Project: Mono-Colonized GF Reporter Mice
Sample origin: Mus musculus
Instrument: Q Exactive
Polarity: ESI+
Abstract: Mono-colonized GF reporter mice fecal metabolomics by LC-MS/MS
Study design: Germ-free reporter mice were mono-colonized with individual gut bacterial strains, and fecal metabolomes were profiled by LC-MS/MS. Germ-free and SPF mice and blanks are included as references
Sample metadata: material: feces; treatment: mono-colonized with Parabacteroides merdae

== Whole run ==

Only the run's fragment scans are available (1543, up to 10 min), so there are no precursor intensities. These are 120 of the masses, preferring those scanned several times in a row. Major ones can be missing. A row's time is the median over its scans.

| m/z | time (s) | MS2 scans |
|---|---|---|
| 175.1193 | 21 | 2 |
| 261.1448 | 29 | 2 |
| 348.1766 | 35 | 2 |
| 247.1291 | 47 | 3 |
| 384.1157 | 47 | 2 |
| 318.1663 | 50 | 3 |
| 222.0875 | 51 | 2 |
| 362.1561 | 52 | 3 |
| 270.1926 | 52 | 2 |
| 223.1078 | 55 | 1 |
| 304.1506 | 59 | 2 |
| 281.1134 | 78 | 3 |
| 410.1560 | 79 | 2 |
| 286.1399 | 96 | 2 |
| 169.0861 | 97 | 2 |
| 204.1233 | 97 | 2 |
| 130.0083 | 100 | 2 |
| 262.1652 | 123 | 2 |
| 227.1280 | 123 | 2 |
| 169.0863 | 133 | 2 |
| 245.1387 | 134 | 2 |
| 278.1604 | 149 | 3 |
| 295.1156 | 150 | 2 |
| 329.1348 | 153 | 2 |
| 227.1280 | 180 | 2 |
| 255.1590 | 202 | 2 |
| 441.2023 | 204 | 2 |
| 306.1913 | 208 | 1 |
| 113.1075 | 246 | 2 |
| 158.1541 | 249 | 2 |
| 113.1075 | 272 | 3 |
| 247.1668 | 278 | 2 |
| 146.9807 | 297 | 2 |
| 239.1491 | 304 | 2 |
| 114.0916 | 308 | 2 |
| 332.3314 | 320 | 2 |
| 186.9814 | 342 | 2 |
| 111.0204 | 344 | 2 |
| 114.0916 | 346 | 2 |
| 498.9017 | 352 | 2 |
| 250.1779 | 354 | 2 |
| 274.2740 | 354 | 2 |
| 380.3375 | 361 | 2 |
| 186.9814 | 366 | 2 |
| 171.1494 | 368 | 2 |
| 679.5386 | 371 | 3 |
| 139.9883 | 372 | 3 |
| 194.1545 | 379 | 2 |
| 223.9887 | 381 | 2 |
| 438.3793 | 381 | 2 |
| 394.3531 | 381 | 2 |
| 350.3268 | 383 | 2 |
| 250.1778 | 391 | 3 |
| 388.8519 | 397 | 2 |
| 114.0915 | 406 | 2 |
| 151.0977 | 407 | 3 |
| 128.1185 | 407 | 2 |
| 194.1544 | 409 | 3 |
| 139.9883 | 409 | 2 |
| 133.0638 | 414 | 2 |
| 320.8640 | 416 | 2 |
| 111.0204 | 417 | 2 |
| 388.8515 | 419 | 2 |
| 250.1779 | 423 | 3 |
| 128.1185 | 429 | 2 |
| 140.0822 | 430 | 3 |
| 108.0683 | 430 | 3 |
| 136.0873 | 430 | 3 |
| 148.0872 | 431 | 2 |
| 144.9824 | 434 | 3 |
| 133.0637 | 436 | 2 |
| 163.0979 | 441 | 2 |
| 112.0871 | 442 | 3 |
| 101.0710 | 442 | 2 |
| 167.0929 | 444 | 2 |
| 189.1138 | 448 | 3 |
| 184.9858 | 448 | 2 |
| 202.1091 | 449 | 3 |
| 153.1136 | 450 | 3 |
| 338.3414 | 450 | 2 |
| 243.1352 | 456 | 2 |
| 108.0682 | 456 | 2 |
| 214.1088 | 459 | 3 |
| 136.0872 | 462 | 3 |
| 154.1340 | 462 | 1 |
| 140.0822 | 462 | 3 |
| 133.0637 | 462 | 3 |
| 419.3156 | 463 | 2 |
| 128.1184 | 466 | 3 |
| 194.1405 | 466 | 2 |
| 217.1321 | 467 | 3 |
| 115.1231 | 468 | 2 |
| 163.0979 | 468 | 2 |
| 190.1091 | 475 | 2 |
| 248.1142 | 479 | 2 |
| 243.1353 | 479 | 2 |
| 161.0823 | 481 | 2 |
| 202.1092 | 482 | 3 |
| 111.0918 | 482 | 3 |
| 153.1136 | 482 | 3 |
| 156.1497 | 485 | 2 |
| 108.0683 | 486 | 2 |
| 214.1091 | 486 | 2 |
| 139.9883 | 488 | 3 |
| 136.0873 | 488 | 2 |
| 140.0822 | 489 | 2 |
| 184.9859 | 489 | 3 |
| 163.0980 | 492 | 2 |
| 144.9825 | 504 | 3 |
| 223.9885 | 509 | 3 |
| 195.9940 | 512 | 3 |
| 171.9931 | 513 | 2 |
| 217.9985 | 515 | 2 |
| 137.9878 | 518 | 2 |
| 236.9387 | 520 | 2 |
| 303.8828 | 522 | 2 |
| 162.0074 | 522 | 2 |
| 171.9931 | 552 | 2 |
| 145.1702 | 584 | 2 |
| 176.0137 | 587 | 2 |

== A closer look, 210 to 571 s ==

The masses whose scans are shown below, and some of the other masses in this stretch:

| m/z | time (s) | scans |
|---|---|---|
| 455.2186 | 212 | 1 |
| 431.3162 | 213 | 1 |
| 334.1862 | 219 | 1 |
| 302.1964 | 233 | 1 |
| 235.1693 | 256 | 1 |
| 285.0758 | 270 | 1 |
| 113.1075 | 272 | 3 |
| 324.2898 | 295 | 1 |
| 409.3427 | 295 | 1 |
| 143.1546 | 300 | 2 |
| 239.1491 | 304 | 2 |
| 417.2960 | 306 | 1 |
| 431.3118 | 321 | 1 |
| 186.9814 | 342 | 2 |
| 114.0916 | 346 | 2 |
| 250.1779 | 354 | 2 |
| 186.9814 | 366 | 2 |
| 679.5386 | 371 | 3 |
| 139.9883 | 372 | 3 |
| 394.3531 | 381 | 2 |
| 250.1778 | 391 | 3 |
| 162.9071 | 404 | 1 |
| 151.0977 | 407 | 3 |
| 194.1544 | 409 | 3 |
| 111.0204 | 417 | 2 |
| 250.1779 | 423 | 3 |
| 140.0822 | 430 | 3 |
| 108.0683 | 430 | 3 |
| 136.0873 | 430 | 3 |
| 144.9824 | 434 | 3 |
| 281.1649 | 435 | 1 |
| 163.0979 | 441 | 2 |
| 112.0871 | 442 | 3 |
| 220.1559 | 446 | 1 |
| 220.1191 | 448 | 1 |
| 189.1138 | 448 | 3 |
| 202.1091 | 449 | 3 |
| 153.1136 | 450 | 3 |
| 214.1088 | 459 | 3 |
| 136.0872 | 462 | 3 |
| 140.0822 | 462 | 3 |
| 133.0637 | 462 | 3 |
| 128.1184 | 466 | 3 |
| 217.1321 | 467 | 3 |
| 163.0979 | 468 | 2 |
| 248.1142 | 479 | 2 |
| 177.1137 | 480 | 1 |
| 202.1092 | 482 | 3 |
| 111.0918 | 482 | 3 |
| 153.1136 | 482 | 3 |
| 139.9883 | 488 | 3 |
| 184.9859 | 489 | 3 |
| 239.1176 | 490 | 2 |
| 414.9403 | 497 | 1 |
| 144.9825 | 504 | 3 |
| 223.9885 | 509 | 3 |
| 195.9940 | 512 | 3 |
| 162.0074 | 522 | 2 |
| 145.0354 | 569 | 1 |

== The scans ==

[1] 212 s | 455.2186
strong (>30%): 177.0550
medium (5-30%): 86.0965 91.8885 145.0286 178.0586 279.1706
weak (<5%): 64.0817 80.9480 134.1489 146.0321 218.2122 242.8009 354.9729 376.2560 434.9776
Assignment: Ion C25H31N2O6+, likely [M+H]+ of C25H30N2O6; structure open. Estimated probability 0.98. Class: Cinnamic acids and derivatives.
Chance of each structure for C25H30N2O6 [M+H]+:
- COc1cc(C=CC(=O)NCCCCCNC(=O)C=Cc2ccc(O)c(OC)c2)ccc1O (in silico) 21%
- none of these 79%

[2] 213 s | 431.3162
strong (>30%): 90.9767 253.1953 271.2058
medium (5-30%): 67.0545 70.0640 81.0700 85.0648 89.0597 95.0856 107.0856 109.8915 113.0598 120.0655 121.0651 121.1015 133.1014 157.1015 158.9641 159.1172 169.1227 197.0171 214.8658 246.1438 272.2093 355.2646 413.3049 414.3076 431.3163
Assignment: Ion formula C27H43O4+; adduct and structure open. Estimated probability 1.00. Class: Steroids and steroid derivatives.

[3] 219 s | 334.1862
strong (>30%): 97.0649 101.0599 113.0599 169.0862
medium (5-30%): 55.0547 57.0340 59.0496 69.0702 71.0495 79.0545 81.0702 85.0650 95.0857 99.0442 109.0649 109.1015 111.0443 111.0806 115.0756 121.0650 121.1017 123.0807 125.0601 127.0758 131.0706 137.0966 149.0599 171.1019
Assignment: Ion C15H28NO7+, likely [M+NH4]+ of C15H24O7; structure open. Another ion of the same compound would help confirm this. Estimated probability 0.75.

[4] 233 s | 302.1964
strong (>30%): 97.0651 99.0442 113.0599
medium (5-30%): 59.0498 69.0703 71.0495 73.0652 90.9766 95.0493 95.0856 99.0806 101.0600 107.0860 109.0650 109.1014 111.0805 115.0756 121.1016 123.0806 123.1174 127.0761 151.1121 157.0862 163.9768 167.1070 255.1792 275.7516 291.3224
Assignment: Ion C15H28NO5+, likely [M+NH4]+ of C15H24O5; structure open. Estimated probability 0.88.

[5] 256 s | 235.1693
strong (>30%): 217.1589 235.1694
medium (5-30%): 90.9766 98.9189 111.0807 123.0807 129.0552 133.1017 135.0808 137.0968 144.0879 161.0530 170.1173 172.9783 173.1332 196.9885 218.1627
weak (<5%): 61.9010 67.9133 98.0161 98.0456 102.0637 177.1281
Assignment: Ion formula C15H23O2+; adduct and structure open. Estimated probability 0.99.
Chance of each structure for C15H22O2 [M+H]+:
- CC(C)=C1CC2(C)C(CCC(=O)C2C)CC1=O 7%
- CC(C)=C1CC2(C)C(=CC1=O)C(O)CCC2C 4%
- Eutyperemophilane K, CC(C)=C1CC2(C)C(C)CCC(=O)C2CC1=O 4%
- none of these 85%

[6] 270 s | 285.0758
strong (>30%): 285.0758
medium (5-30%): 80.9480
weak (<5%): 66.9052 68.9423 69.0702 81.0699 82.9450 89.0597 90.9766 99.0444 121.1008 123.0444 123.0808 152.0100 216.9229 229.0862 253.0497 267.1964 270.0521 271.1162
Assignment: Ion formula probably C16H13O5+.

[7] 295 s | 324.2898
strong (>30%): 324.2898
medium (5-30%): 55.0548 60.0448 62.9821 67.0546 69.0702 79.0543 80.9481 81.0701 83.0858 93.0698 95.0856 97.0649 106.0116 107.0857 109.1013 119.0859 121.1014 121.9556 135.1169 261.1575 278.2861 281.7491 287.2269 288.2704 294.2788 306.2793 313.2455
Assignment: Tentatively 2-amino-1-hydroxyicosa-11,14-dien-3-one, CCCCCC=CCC=CCCCCCCCC(=O)C(N)CO or a related isomer (C20H37NO2, [M+H]+). Estimated probability 0.60.

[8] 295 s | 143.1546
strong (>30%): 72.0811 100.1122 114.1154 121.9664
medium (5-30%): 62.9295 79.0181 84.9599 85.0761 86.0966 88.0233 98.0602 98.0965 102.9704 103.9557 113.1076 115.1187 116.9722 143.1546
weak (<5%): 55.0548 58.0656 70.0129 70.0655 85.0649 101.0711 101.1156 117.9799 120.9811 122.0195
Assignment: Ion formula C8H19N2+; adduct and structure open. Estimated probability 0.90.

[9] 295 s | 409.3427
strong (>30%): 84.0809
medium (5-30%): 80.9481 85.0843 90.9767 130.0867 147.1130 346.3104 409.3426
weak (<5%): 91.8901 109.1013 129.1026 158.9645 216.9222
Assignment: Ion C24H45N2O3+, likely [M+H]+ of C24H44N2O3; structure open. Estimated probability 0.97.

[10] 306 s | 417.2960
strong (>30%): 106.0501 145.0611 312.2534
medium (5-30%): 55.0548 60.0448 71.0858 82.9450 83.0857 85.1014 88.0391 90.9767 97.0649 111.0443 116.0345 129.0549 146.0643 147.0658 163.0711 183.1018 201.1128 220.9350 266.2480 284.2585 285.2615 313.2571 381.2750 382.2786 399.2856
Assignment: Ion C21H41N2O6+, likely [M+H]+ of C21H40N2O6; structure open. Estimated probability 0.97. Class: Carboxylic acids and derivatives.
Chance of each structure for C21H40N2O6 [M+H]+:
- CCCCCCCCCCCCCC(O)CC(=O)NCC(=O)NC(CO)C(=O)O (in silico) 12%
- CC(C)CCCCCCCCCCC(O)CC(=O)NCC(=O)NC(CO)C(=O)O (in silico) 5%
- none of these 83%

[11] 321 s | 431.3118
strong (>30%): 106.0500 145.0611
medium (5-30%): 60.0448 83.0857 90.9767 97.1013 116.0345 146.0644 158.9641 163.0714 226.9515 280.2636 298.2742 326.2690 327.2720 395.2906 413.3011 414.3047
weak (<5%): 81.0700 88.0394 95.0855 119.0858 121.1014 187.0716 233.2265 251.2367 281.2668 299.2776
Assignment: Ion C22H43N2O6+, likely [M+H]+ of C22H42N2O6; structure open. Estimated probability 0.99. Class: Carboxylic acids and derivatives.

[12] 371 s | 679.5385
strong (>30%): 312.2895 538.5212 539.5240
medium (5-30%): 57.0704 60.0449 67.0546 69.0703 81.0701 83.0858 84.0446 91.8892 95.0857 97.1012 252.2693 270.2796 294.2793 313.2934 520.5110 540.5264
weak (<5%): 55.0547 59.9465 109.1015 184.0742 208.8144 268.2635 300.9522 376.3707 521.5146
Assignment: Probably PE-Cer 34:0;O3, C36H75N2O7P, as [M+H]+. Estimated probability 0.70.

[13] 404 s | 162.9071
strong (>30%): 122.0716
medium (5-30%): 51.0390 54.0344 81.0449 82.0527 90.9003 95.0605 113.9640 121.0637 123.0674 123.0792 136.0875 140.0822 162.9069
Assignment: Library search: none. No confident formula.

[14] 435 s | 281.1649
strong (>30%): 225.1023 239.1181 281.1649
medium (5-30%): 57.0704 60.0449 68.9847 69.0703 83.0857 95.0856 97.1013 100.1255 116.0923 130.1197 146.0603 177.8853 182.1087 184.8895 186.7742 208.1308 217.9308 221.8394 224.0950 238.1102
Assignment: Ion formula C18H21N2O+; adduct and structure open. Estimated probability 0.91.

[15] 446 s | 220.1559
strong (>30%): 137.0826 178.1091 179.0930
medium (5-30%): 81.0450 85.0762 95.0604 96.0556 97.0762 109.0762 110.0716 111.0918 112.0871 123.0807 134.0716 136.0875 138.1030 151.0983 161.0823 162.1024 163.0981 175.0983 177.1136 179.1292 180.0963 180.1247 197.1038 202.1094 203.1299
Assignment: Ion formula probably C11H18N5+. Estimated probability 0.52.

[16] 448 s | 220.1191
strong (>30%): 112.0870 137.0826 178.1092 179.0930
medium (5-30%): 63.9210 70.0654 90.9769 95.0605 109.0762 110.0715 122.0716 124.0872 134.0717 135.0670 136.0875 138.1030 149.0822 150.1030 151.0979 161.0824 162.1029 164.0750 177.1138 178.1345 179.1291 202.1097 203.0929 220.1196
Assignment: Ion formula probably C10H14N5O+. Estimated probability 0.69.

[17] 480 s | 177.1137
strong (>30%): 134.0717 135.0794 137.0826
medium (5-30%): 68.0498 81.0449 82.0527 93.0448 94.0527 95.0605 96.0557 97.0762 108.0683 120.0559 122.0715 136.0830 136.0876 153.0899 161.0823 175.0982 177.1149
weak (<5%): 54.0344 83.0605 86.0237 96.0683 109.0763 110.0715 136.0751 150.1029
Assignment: Ion formula C9H13N4+; adduct and structure open. Another ion of the same compound would help confirm this. Estimated probability 0.92.

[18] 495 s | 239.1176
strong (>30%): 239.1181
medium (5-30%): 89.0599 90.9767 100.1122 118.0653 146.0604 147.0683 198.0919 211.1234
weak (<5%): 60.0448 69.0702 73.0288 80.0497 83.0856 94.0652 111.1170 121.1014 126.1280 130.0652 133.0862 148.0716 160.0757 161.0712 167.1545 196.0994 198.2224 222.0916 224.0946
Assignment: Ion C15H15N2O+, likely [M+H]+ of C15H14N2O; structure open. Estimated probability 0.88.
Chance of each structure for C15H14N2O [M+H]+:
- 1-methyl-3-(pyridin-4-ylmethyl)-3H-indol-2-one, CN1C(=O)C(Cc2ccncc2)c2ccccc21 10%
- 1-methyl-3-(pyridin-3-ylmethyl)-3H-indol-2-one, CN1C(=O)C(Cc2cccnc2)c2ccccc21 3%
- none of these 87%

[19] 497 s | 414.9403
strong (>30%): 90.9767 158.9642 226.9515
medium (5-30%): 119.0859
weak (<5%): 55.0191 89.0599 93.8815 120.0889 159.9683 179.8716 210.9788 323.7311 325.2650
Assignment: Likely inorganic or metal-containing ion. Estimated probability 0.80.

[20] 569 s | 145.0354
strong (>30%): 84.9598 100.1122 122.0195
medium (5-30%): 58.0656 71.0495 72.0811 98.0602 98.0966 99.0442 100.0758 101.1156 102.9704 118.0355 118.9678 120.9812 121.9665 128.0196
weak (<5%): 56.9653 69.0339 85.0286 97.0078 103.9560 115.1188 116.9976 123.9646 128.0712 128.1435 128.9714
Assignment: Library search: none. No confident formula. By mass alone: 71.0495 C4H7O+.

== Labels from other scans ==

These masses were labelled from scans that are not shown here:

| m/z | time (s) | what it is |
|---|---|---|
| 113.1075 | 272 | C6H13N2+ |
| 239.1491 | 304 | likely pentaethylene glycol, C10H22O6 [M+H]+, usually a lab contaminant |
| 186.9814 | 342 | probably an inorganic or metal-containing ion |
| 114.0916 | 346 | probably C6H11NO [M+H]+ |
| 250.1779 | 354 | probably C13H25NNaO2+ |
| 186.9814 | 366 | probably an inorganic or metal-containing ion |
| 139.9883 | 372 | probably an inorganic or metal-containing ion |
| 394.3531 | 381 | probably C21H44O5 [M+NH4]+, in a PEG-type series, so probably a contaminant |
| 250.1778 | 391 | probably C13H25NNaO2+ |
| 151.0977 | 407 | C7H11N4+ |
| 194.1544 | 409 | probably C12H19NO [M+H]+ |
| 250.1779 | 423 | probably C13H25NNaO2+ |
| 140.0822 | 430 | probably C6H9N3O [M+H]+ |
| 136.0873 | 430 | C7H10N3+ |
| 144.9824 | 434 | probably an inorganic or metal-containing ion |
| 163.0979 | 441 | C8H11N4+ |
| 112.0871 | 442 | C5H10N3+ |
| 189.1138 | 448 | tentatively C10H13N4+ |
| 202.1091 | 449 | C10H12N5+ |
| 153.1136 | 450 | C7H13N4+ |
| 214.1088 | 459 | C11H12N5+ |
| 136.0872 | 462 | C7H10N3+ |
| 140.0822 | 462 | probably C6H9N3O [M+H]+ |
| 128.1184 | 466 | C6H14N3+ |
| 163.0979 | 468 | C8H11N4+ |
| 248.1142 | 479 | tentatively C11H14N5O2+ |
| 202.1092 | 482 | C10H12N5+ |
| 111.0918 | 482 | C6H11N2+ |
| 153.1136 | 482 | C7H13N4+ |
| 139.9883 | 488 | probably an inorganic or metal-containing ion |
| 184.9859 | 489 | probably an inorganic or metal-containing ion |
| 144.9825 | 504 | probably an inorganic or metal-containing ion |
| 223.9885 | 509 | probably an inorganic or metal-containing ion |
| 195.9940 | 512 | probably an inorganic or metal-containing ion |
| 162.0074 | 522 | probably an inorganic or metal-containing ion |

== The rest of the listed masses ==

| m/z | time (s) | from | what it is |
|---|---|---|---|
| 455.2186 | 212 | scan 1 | probably C25H30N2O6 [M+H]+ |
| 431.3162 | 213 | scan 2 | C27H43O4+ |
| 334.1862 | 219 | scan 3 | probably C15H24O7 [M+NH4]+ |
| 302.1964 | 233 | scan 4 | probably C15H24O5 [M+NH4]+ |
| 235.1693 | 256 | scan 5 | C15H23O2+ |
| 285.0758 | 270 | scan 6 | tentatively C16H13O5+ |
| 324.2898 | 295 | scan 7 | tentatively 2-amino-1-hydroxyicosa-11,14-dien-3-one or an isomer, C20H37NO2 [M+H]+ |
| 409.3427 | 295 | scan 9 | probably C24H44N2O3 [M+H]+ |
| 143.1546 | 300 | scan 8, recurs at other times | C8H19N2+ (perhaps background, or a peak's tail) |
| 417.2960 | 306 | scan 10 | probably C21H40N2O6 [M+H]+ |
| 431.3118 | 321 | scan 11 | probably C22H42N2O6 [M+H]+ |
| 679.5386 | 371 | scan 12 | likely PE-Cer 34:0;O3, C36H75N2O7P [M+H]+ |
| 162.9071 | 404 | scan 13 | unknown |
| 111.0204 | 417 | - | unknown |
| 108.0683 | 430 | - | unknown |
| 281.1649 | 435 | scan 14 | C18H21N2O+ |
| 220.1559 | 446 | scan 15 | tentatively C11H18N5+ |
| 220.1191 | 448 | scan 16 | tentatively C10H14N5O+ |
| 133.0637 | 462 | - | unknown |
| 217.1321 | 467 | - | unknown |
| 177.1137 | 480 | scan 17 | probably C9H13N4+ |
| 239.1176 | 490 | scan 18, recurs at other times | probably C15H14N2O [M+H]+ (perhaps background, or a peak's tail) |
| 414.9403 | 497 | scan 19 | probably an inorganic or metal-containing ion |
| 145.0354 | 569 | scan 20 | unknown |